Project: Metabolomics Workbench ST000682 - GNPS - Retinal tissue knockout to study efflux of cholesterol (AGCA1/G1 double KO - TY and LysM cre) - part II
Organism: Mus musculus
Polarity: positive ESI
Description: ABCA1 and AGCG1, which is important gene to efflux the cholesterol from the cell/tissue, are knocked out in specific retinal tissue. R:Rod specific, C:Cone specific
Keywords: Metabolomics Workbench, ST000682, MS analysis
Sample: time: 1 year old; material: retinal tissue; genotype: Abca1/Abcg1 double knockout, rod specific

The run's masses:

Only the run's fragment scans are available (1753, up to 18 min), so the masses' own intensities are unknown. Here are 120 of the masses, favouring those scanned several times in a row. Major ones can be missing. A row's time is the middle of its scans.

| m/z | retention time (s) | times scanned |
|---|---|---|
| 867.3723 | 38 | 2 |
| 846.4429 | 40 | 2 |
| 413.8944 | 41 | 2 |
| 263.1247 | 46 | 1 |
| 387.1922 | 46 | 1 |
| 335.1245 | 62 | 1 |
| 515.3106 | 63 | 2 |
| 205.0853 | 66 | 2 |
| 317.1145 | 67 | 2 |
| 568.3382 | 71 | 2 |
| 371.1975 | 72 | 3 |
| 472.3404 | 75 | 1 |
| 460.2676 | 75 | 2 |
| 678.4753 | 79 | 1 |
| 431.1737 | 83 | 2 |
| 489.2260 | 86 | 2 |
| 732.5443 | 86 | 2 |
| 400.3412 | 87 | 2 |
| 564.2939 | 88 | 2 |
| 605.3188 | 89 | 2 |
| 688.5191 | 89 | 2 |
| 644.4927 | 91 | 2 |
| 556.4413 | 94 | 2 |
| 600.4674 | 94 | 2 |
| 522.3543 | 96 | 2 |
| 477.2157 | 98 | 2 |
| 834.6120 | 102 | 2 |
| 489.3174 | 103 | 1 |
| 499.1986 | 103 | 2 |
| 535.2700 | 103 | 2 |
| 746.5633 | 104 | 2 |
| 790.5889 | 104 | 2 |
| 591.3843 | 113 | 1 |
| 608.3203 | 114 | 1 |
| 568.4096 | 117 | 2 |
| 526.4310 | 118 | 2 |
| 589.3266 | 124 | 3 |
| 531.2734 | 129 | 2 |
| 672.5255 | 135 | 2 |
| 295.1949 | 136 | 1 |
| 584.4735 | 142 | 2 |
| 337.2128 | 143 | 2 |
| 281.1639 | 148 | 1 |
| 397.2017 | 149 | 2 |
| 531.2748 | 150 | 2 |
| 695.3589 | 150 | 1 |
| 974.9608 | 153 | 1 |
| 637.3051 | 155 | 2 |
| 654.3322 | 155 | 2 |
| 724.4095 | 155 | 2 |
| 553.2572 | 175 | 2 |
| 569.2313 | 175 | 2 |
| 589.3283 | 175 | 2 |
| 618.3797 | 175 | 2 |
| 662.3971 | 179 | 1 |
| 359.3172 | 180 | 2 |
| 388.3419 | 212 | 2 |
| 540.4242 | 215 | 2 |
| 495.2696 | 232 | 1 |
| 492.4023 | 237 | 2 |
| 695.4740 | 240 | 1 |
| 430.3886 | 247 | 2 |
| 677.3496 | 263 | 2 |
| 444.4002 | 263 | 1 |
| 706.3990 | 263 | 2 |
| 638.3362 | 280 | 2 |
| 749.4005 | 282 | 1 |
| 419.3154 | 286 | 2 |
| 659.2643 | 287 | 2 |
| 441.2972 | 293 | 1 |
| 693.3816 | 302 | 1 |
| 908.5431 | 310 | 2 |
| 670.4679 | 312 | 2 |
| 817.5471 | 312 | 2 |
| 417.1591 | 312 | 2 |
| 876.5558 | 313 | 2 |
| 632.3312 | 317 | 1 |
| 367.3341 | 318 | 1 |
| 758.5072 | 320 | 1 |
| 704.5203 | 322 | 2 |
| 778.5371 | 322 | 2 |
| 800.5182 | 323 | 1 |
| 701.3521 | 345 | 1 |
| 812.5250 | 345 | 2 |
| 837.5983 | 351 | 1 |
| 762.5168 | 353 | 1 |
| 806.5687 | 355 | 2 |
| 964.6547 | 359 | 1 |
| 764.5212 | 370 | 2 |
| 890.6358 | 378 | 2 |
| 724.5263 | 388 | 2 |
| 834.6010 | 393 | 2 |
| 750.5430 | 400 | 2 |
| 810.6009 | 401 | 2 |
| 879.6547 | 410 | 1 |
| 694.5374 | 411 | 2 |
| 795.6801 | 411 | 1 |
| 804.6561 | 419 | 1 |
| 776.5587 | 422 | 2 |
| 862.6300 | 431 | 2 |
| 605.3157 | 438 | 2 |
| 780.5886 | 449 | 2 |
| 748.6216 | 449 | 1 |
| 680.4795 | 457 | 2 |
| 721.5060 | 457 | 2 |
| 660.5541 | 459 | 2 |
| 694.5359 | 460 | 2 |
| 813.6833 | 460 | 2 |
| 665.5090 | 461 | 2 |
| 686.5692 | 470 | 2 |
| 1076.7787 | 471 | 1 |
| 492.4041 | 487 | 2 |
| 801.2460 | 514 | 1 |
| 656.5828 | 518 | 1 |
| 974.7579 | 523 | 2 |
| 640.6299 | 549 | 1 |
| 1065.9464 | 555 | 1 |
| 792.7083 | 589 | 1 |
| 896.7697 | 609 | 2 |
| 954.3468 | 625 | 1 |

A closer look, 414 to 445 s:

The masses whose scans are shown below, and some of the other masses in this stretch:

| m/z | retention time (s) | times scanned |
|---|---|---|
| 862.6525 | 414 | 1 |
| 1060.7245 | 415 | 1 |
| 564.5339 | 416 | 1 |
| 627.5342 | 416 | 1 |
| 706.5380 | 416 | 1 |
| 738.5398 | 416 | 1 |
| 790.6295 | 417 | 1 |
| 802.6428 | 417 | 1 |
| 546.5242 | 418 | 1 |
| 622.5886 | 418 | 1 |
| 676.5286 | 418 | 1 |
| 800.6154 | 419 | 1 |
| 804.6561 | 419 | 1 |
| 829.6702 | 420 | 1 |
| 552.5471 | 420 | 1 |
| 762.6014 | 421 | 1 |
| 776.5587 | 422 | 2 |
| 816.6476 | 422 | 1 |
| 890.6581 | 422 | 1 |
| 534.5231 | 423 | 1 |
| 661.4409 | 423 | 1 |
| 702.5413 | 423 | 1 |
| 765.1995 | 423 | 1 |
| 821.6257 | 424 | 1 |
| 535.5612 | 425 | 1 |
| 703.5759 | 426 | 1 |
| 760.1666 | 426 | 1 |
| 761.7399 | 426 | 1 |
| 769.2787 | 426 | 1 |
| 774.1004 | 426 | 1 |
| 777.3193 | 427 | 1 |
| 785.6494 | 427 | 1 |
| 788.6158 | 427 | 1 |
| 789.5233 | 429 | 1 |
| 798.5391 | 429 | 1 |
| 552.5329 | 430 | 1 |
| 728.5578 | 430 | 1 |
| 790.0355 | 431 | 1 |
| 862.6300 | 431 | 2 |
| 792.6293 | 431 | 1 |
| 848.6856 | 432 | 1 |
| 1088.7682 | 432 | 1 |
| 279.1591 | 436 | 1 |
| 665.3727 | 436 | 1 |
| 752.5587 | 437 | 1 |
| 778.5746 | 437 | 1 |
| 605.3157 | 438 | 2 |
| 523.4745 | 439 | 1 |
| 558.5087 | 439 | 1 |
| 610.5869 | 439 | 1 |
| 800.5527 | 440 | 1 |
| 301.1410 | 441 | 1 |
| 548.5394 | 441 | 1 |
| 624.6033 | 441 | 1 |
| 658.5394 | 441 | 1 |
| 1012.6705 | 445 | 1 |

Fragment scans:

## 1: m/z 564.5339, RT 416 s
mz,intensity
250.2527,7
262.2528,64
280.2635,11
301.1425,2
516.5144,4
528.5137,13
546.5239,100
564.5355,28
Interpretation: Tentatively the lipid Cer 36:2;O2 (C36H69NO3, [M+H]+). (p = 0.58).
Annotated peaks: 250.2527 = C17H32N+; 262.2528 = C18H32N+; 280.2635 = C18H34NO+; 528.5137 = C36H66NO+ loss of 2 H2O; 546.5239 = C36H68NO2+ loss of H2O; 564.5355 = precursor

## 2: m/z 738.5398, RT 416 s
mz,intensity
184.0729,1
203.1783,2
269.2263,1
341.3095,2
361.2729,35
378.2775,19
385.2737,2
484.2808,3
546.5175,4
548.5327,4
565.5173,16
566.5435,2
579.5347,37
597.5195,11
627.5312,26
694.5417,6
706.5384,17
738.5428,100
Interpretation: Best ion formula, uncertain: C42H77NO7P+.
Annotated peaks: 203.1783 = C15H23+; 361.2729 = C23H37O3+; 385.2737 = C25H37O3+; 484.2808 = C25H43NO6P+; 565.5173 = C36H69O4+ loss of C6H8NO3P; 579.5347 = C37H71O4+ loss of C5H6NO3P; 627.5312 = C41H71O4+ loss of CH6NO3P; 738.5428 = precursor

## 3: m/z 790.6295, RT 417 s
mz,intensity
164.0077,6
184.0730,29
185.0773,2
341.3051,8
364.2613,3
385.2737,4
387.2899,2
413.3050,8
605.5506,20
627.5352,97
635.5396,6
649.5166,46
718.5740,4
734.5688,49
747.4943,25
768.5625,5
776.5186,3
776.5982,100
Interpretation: Best ion formula, uncertain: C44H89NO8P+. (p = 0.59).
Annotated peaks: 184.0730 = C5H15NO4P+; 341.3051 = C21H41O3+; 413.3050 = C27H41O3+; 605.5506 = C39H73O4+; 627.5352 = C41H71O4+; 635.5396 = C36H76O6P+ loss of C8H13NO2; 649.5166 = C36H74O7P+ loss of C8H15NO; 718.5740 = C40H81NO7P+ loss of C4H8O; 734.5688 = C40H81NO8P+ loss of C4H8

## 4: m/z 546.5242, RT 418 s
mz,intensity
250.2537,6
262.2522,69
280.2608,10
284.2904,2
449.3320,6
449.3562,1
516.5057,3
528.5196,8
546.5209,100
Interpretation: Appears at about the same time as scan 1, and the two masses fit one molecule, C36H69NO3, as [M+H]+ there and [M+H-H2O]+ here. Going by this scan only: Formula candidates: C36H68NO2+ 0.67. Under C36H68NO2+: fragment formulas: 262.2522 C18H32N+, 250.2537 C17H32N+.

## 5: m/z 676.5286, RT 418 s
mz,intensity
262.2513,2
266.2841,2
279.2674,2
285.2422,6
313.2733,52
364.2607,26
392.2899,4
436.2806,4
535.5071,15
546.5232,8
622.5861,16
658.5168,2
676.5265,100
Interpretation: Tentatively the lipid PE O-32:1 (C37H74NO7P, [M+H]+). (p = 0.61).
Annotated peaks: 279.2674 = C19H35O+; 285.2422 = C17H33O3+; 313.2733 = C19H37O3+; 364.2607 = C18H39NO4P+; 436.2806 = C21H43NO6P+; 535.5071 = C35H67O3+ loss of C2H8NO4P; 546.5232 = C36H68NO2+; 676.5265 = precursor

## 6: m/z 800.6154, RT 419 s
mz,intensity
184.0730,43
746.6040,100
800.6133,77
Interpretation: Likely formula C45H86NO8P ([M+H]+, ion C45H87NO8P+). (p = 0.83). Likely class: Glycerophospholipids.
Annotated peaks: 184.0730 = C5H15NO4P+; 746.6040 = C42H85NO7P+ loss of C3H2O; 800.6133 = precursor

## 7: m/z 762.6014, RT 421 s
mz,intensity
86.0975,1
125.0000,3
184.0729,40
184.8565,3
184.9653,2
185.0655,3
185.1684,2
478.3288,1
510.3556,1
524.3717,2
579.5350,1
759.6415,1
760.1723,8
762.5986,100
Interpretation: Fragments are those of a phosphatidylcholine. Mass fits PC 34:0, C42H84NO8P, as [M+H]+. Only the total of carbons and double bonds is known.
Annotated peaks: 125.0000 = C2H6O4P+; 184.0729 = C5H15NO4P+; 524.3717 = C26H55NO7P+; 762.5986 = precursor

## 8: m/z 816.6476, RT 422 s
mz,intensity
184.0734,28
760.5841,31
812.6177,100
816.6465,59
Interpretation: Best ion formula, uncertain: C46H91NO8P+.

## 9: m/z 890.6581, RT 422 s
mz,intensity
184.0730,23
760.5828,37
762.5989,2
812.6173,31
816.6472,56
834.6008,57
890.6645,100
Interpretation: Best ion formula, uncertain: C52H93NO8P+. A better scan would help confirm this. (p = 0.64).
Annotated peaks: 184.0730 = C5H15NO4P+; 812.6173 = C46H87NO8P+ loss of C6H6; 834.6008 = C48H85NO8P+ loss of C4H8; 890.6645 = precursor

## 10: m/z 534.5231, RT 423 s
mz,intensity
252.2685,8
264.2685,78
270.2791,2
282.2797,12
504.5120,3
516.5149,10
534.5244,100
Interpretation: Composition C35H68NO2+; not identified further. (p = 1.00). Likely class: Sphingolipids.
Annotated peaks: 252.2685 = C17H34N+; 264.2685 = C18H34N+; 282.2797 = C18H36NO+; 516.5149 = C35H66NO+ loss of H2O; 534.5244 = precursor

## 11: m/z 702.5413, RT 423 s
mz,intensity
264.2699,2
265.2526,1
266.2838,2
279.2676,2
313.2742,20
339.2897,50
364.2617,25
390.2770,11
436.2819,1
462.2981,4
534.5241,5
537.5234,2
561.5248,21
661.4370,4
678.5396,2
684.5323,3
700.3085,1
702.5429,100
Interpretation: Likely formula C39H76NO7P ([M+H]+, ion C39H77NO7P+). (p = 0.99). Likely class: Glycerophospholipids.
Annotated peaks: 264.2699 = C18H34N+; 279.2676 = C19H35O+; 313.2742 = C19H37O3+; 339.2897 = C21H39O3+; 390.2770 = C20H41NO4P+; 462.2981 = C23H45NO6P+; 534.5241 = C35H68NO2+ loss of C4H9O5P; 537.5234 = C35H69O3+ loss of C4H8NO4P; 561.5248 = C37H69O3+ loss of C2H8NO4P; 684.5323 = C39H75NO6P+ loss of H2O; 702.5429 = precursor

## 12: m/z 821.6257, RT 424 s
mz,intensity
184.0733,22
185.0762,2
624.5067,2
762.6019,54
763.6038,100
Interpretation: Tentatively the lipid PC O-40:6 (C48H86NO7P, [M+H]+). What was isolated is the M+1 isotope of that ion. (p = 0.65)

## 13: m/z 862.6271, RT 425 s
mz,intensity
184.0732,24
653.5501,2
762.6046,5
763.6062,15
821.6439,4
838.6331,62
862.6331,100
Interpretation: Best ion formula, uncertain: C50H89NO8P+.

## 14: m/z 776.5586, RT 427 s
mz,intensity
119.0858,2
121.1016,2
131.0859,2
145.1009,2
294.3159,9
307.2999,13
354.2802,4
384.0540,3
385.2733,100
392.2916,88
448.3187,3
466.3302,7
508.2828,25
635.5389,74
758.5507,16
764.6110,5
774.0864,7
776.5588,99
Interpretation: Tentatively the lipid PE O-40:7 (C45H78NO7P, [M+H]+). (p = 0.50).
Annotated peaks: 294.3159 = C20H40N+; 307.2999 = C21H39O+; 354.2802 = C24H36NO+; 392.2916 = C20H43NO4P+; 508.2828 = C27H43NO6P+; 635.5389 = C43H71O3+ loss of C2H8NO4P; 758.5507 = C45H77NO6P+ loss of H2O; 776.5588 = precursor

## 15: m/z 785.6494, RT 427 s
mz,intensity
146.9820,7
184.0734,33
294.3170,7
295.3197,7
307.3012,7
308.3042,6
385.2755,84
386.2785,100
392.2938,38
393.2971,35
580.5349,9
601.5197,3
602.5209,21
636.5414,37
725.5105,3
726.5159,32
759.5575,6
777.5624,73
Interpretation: Best ion formula, uncertain: C45H90N2O6P+. A better scan would help confirm this.

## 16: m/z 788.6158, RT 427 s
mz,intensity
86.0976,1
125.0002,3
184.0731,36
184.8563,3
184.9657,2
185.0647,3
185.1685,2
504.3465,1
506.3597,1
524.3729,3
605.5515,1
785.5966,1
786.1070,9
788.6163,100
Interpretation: Lipid: PC 36:1 (C44H86NO8P, [M+H]+). Sum composition; the individual chains are not resolved.
Annotated peaks: 125.0002 = C2H6O4P+; 184.0731 = C5H15NO4P+; 524.3729 = C26H55NO7P+; 788.6163 = precursor

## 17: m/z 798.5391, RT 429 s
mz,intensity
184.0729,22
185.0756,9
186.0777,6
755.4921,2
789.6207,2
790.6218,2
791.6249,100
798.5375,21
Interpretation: Composition C45H78NNaO7P+; not identified further. Another ion of the same compound would help confirm this. Much of the strong signal is not assigned to this ion.

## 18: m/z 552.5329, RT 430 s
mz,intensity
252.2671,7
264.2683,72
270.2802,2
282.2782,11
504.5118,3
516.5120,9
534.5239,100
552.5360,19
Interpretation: Level 3: Cer 18:1;O2/17:0 | C35H69NO3 | [M+H]+. Double-bond positions are not determined.
Annotated peaks: 252.2671 = C17H34N+; 264.2683 = C18H34N+; 282.2782 = C18H36NO+; 516.5120 = C35H66NO+ loss of 2 H2O; 534.5239 = C35H68NO2+ loss of H2O; 552.5360 = precursor

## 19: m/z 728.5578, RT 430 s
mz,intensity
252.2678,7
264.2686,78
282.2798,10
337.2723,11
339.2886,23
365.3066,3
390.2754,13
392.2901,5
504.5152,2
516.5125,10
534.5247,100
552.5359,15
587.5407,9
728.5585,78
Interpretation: Tentatively the lipid PE O-36:3 (C41H78NO7P, [M+H]+). A better scan would help confirm this. (p = 0.62).
Annotated peaks: 252.2678 = C17H34N+; 264.2686 = C18H34N+; 282.2798 = C18H36NO+; 337.2723 = C21H37O3+; 339.2886 = C21H39O3+; 390.2754 = C20H41NO4P+; 392.2901 = C20H43NO4P+; 516.5125 = C35H66NO+; 534.5247 = C35H68NO2+ loss of C6H11O5P; 552.5359 = C35H70NO3+ loss of C6H9O4P; 587.5407 = C39H71O3+ loss of C2H8NO4P; 728.5585 = precursor

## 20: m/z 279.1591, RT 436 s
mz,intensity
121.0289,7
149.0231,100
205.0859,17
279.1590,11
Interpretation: Tentatively Dibutyl phthalate, CCCCOC(=O)c1ccccc1C(=O)OCCCC or a related isomer (C16H22O4, [M+H]+). (p = 0.52). Likely class: Benzene and substituted derivatives.
Chance of each structure for C16H22O4 [M+H]+: Dibutyl phthalate, CCCCOC(=O)c1ccccc1C(=O)OCCCC (0.41); Octyl hydrogen phthalate, CCCCCCCCOC(=O)c1ccccc1C(=O)O (0.10); Butyl isobutyl phthalate, CCCCOC(=O)c1ccccc1C(=O)OCC(C)C (0.08); Diisobutyl phthalate, CC(C)COC(=O)c1ccccc1C(=O)OCC(C)C (0.08); not listed (0.33)
Annotated peaks: 121.0289 = C7H5O2+ loss of C9H18O2; 149.0231 = C8H5O3+ loss of C8H18O; 205.0859 = C12H13O3+ loss of C4H10O; 279.1590 = precursor

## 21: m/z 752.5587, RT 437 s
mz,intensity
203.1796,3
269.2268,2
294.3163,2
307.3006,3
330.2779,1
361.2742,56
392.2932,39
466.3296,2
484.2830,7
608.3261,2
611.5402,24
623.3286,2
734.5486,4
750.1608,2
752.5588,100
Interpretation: Lipid PE O-38:5 (C43H78NO7P, [M+H]+); chains and positions are not fixed. (p = 0.99).
Annotated peaks: 203.1796 = C15H23+; 269.2268 = C20H29+; 294.3163 = C20H40N+; 307.3006 = C21H39O+; 361.2742 = C23H37O3+; 484.2830 = C25H43NO6P+; 611.5402 = C41H71O3+ loss of C2H8NO4P; 734.5486 = C43H77NO6P+ loss of H2O; 752.5588 = precursor

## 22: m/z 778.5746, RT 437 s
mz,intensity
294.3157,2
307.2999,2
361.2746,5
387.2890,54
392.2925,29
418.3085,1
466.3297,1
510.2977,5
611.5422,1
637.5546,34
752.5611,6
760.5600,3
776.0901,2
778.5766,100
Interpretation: Tentatively the lipid PE O-40:6 (C45H80NO7P, [M+H]+). (p = 0.55).
Annotated peaks: 307.2999 = C21H39O+; 361.2746 = C23H37O3+; 387.2890 = C25H39O3+; 510.2977 = C27H45NO6P+; 637.5546 = C43H73O3+ loss of C2H8NO4P; 752.5611 = C43H79NO7P+ loss of C2H2; 760.5600 = C45H79NO6P+ loss of H2O; 778.5766 = precursor

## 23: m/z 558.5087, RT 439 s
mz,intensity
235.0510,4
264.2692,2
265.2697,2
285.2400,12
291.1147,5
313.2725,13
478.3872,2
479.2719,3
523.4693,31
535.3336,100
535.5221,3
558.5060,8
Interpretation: Composition C33H68NO5+; not identified further. Much of the strong signal is not assigned to this ion.

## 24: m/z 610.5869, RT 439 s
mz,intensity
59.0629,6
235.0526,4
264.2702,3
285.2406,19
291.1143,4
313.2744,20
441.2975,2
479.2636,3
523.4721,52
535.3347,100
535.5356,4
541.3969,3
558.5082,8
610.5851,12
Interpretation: Reads as inorganic or metal-containing ion. A better scan would help confirm this. (p = 0.72)

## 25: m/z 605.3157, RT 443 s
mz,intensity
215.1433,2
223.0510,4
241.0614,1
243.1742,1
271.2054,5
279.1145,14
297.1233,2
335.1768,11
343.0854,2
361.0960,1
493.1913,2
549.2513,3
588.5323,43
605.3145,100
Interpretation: Composition C33H51O6P2+; not identified further.

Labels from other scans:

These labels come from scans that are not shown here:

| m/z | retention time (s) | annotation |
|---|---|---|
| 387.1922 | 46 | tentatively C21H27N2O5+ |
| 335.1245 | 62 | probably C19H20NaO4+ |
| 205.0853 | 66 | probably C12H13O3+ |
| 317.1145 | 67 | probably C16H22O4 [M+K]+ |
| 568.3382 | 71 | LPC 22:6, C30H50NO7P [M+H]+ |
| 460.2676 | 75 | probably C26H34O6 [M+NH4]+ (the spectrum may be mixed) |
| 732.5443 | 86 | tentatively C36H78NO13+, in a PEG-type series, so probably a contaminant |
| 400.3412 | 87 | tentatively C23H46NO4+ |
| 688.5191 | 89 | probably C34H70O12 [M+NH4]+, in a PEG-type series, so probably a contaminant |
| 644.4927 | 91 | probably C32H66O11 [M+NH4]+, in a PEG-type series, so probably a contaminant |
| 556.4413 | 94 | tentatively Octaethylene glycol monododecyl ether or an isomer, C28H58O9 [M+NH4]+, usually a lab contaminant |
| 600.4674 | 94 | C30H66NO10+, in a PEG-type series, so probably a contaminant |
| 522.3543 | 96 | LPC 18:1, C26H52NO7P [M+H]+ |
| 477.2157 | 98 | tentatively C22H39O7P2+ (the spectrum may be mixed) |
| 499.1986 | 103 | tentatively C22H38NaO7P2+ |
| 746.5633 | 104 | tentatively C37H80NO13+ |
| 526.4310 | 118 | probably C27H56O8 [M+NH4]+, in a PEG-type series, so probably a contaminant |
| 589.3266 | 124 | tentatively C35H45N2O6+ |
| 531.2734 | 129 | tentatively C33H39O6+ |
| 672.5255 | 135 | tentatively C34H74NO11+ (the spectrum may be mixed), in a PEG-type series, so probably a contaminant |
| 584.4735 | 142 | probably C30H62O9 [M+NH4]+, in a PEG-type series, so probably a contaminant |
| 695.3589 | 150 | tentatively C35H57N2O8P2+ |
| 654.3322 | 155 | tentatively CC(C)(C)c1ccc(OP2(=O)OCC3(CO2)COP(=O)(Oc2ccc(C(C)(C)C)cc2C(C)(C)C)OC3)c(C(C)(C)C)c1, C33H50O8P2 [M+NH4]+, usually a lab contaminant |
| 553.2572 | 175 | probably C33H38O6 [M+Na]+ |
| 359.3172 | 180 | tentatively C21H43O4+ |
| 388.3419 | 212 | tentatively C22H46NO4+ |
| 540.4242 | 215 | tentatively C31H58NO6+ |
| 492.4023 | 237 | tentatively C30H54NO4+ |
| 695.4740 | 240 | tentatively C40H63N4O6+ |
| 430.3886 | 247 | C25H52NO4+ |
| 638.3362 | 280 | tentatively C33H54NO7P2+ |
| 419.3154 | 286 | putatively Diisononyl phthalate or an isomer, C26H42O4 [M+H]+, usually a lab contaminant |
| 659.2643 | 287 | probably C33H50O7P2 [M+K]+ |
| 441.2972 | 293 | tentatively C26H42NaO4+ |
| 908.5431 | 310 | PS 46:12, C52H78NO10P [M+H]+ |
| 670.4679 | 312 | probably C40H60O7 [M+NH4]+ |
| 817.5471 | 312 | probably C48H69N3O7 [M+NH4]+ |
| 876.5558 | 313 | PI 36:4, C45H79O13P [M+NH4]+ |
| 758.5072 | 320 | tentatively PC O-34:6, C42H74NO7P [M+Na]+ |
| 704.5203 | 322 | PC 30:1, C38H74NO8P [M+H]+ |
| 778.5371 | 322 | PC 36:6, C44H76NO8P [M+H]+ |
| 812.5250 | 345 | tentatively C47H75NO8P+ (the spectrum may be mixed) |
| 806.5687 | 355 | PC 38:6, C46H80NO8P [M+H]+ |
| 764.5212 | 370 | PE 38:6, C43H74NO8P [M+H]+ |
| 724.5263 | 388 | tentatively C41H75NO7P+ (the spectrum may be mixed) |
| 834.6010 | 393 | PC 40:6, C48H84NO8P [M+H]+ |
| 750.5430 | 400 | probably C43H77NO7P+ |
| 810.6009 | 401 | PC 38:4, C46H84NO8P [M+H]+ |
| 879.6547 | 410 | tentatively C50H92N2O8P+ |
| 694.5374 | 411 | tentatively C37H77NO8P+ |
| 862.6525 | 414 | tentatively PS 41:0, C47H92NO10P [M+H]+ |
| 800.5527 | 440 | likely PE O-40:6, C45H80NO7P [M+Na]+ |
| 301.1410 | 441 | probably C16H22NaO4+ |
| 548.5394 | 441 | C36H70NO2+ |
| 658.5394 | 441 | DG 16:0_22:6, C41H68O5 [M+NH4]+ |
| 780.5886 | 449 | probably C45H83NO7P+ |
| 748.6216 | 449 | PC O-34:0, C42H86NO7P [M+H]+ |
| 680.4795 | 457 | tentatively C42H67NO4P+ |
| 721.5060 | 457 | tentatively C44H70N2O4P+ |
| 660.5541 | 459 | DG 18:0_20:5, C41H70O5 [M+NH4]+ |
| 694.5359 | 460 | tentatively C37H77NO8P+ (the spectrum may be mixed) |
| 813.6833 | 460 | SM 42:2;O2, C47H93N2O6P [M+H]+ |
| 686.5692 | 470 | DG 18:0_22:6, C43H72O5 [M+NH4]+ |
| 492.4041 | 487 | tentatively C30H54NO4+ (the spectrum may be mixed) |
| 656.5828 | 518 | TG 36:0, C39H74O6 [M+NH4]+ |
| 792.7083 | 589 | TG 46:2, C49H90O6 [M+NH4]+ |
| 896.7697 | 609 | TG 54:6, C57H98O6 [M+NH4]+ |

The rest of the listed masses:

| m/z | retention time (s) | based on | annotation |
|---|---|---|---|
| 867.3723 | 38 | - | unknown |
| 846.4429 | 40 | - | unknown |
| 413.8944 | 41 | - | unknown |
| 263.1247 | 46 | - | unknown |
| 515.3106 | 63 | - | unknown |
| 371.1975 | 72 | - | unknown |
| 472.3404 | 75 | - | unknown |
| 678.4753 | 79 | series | probably an ethoxylated polymer, in a series 44.026 Da apart in neutral mass |
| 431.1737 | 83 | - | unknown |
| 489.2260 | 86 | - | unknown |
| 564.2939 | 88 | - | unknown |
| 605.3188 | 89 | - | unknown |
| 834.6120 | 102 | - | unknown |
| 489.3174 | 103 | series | probably an ethoxylated polymer, in a series 44.026 Da apart in neutral mass |
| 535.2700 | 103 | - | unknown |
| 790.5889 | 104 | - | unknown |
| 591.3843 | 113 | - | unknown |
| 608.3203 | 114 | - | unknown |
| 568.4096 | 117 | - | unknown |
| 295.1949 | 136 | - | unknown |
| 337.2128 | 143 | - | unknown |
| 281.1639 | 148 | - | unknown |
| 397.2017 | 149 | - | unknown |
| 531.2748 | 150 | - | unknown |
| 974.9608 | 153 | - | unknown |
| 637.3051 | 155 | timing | probably [M+H]+ of the molecule that gives 654.3322 (C33H50O8P2), usually a lab contaminant |
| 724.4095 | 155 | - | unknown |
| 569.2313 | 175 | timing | probably [M+K]+ of the molecule that gives 553.2572 (C33H38O6) |
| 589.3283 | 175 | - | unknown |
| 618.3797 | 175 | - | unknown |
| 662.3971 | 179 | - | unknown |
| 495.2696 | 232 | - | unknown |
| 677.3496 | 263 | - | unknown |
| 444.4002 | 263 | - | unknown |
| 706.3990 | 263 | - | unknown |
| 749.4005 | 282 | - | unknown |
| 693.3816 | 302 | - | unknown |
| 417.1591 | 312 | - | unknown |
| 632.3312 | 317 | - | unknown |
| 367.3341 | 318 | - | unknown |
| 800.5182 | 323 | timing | probably [M+Na]+ of the molecule that gives 778.5371 (PC 36:6) |
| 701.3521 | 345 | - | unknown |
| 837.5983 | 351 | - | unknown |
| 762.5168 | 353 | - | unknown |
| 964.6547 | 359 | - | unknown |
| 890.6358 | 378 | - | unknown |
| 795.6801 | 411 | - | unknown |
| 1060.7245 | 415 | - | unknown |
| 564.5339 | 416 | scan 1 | tentatively Cer 36:2;O2, C36H69NO3 [M+H]+ |
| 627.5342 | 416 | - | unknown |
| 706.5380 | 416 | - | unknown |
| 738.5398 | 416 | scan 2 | tentatively C42H77NO7P+ |
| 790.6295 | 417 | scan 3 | tentatively C44H89NO8P+ |
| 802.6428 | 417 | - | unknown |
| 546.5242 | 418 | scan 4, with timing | probably [M+H-H2O]+ of the molecule that gives 564.5339 (tentatively Cer 36:2;O2) |
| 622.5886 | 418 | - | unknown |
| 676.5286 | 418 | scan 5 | tentatively PE O-32:1, C37H74NO7P [M+H]+ |
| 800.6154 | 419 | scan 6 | probably C45H86NO8P [M+H]+ |
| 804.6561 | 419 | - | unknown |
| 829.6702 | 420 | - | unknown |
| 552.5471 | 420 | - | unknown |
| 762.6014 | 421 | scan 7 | PC 34:0, C42H84NO8P [M+H]+ |
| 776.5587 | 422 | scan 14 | tentatively PE O-40:7, C45H78NO7P [M+H]+ |
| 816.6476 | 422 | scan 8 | tentatively C46H91NO8P+ |
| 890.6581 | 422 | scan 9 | tentatively C52H93NO8P+ |
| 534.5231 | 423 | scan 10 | C35H68NO2+ |
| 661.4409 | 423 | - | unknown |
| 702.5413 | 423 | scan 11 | probably C39H76NO7P [M+H]+ |
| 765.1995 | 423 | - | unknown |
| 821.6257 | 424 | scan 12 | perhaps an isotope peak of C48H87NO7P+ |
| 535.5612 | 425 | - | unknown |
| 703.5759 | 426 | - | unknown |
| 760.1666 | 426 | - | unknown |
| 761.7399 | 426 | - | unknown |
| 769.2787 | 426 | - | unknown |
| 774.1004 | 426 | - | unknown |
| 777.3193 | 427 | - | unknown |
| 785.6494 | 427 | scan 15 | tentatively C45H90N2O6P+ |
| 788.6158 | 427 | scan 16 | PC 36:1, C44H86NO8P [M+H]+ |
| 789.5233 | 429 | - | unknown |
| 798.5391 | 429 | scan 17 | probably C45H78NNaO7P+ (the spectrum may be mixed) |
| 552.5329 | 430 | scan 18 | Cer 18:1;O2/17:0, C35H69NO3 [M+H]+ |
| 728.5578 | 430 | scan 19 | tentatively PE O-36:3, C41H78NO7P [M+H]+ |
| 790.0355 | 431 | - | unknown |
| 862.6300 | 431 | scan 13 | tentatively C50H89NO8P+ |
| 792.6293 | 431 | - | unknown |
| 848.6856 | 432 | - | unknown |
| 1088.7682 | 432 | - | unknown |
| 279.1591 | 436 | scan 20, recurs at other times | tentatively Dibutyl phthalate or an isomer, C16H22O4 [M+H]+, usually a lab contaminant (perhaps background, or a peak's tail) |
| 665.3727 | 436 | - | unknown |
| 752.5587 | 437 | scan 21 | PE O-38:5, C43H78NO7P [M+H]+ |
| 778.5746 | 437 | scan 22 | tentatively PE O-40:6, C45H80NO7P [M+H]+ |
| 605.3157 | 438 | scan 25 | probably C33H51O6P2+ |
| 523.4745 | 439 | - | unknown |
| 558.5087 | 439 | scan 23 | probably C33H68NO5+ (the spectrum may be mixed) |
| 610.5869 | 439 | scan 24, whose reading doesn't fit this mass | unknown |
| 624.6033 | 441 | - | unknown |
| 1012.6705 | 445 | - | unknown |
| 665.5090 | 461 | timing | probably [M+Na]+ of the molecule that gives 660.5541 (DG 18:0_20:5) |
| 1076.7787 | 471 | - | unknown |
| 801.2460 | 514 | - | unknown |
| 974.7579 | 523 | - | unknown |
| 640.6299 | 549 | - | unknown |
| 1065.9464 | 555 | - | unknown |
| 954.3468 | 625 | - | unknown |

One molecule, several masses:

- At 155 s, 2 masses probably come from one molecule, tentatively CC(C)(C)c1ccc(OP2(=O)OCC3(CO2)COP(=O)(Oc2ccc(C(C)(C)C)cc2C(C)(C)C)OC3)c(C(C)(C)C)c1 (C33H50O8P2), usually a lab contaminant: 654.3322 [M+NH4]+ and 637.3051 [M+H]+.
- At 175 s, 2 masses probably come from one molecule, C33H38O6: 553.2572 [M+Na]+ and 569.2313 [M+K]+.
- At 322 s, 2 masses probably come from one molecule, PC 36:6 (C44H76NO8P): 778.5371 [M+H]+ and 800.5182 [M+Na]+.
- At 416 s, 2 masses probably come from one molecule, tentatively Cer 36:2;O2 (C36H69NO3): 564.5339 [M+H]+ and 546.5242 [M+H-H2O]+.
- At 459 s, 2 masses probably come from one molecule, DG 18:0_20:5 (C41H70O5): 660.5541 [M+NH4]+ and 665.5090 [M+Na]+.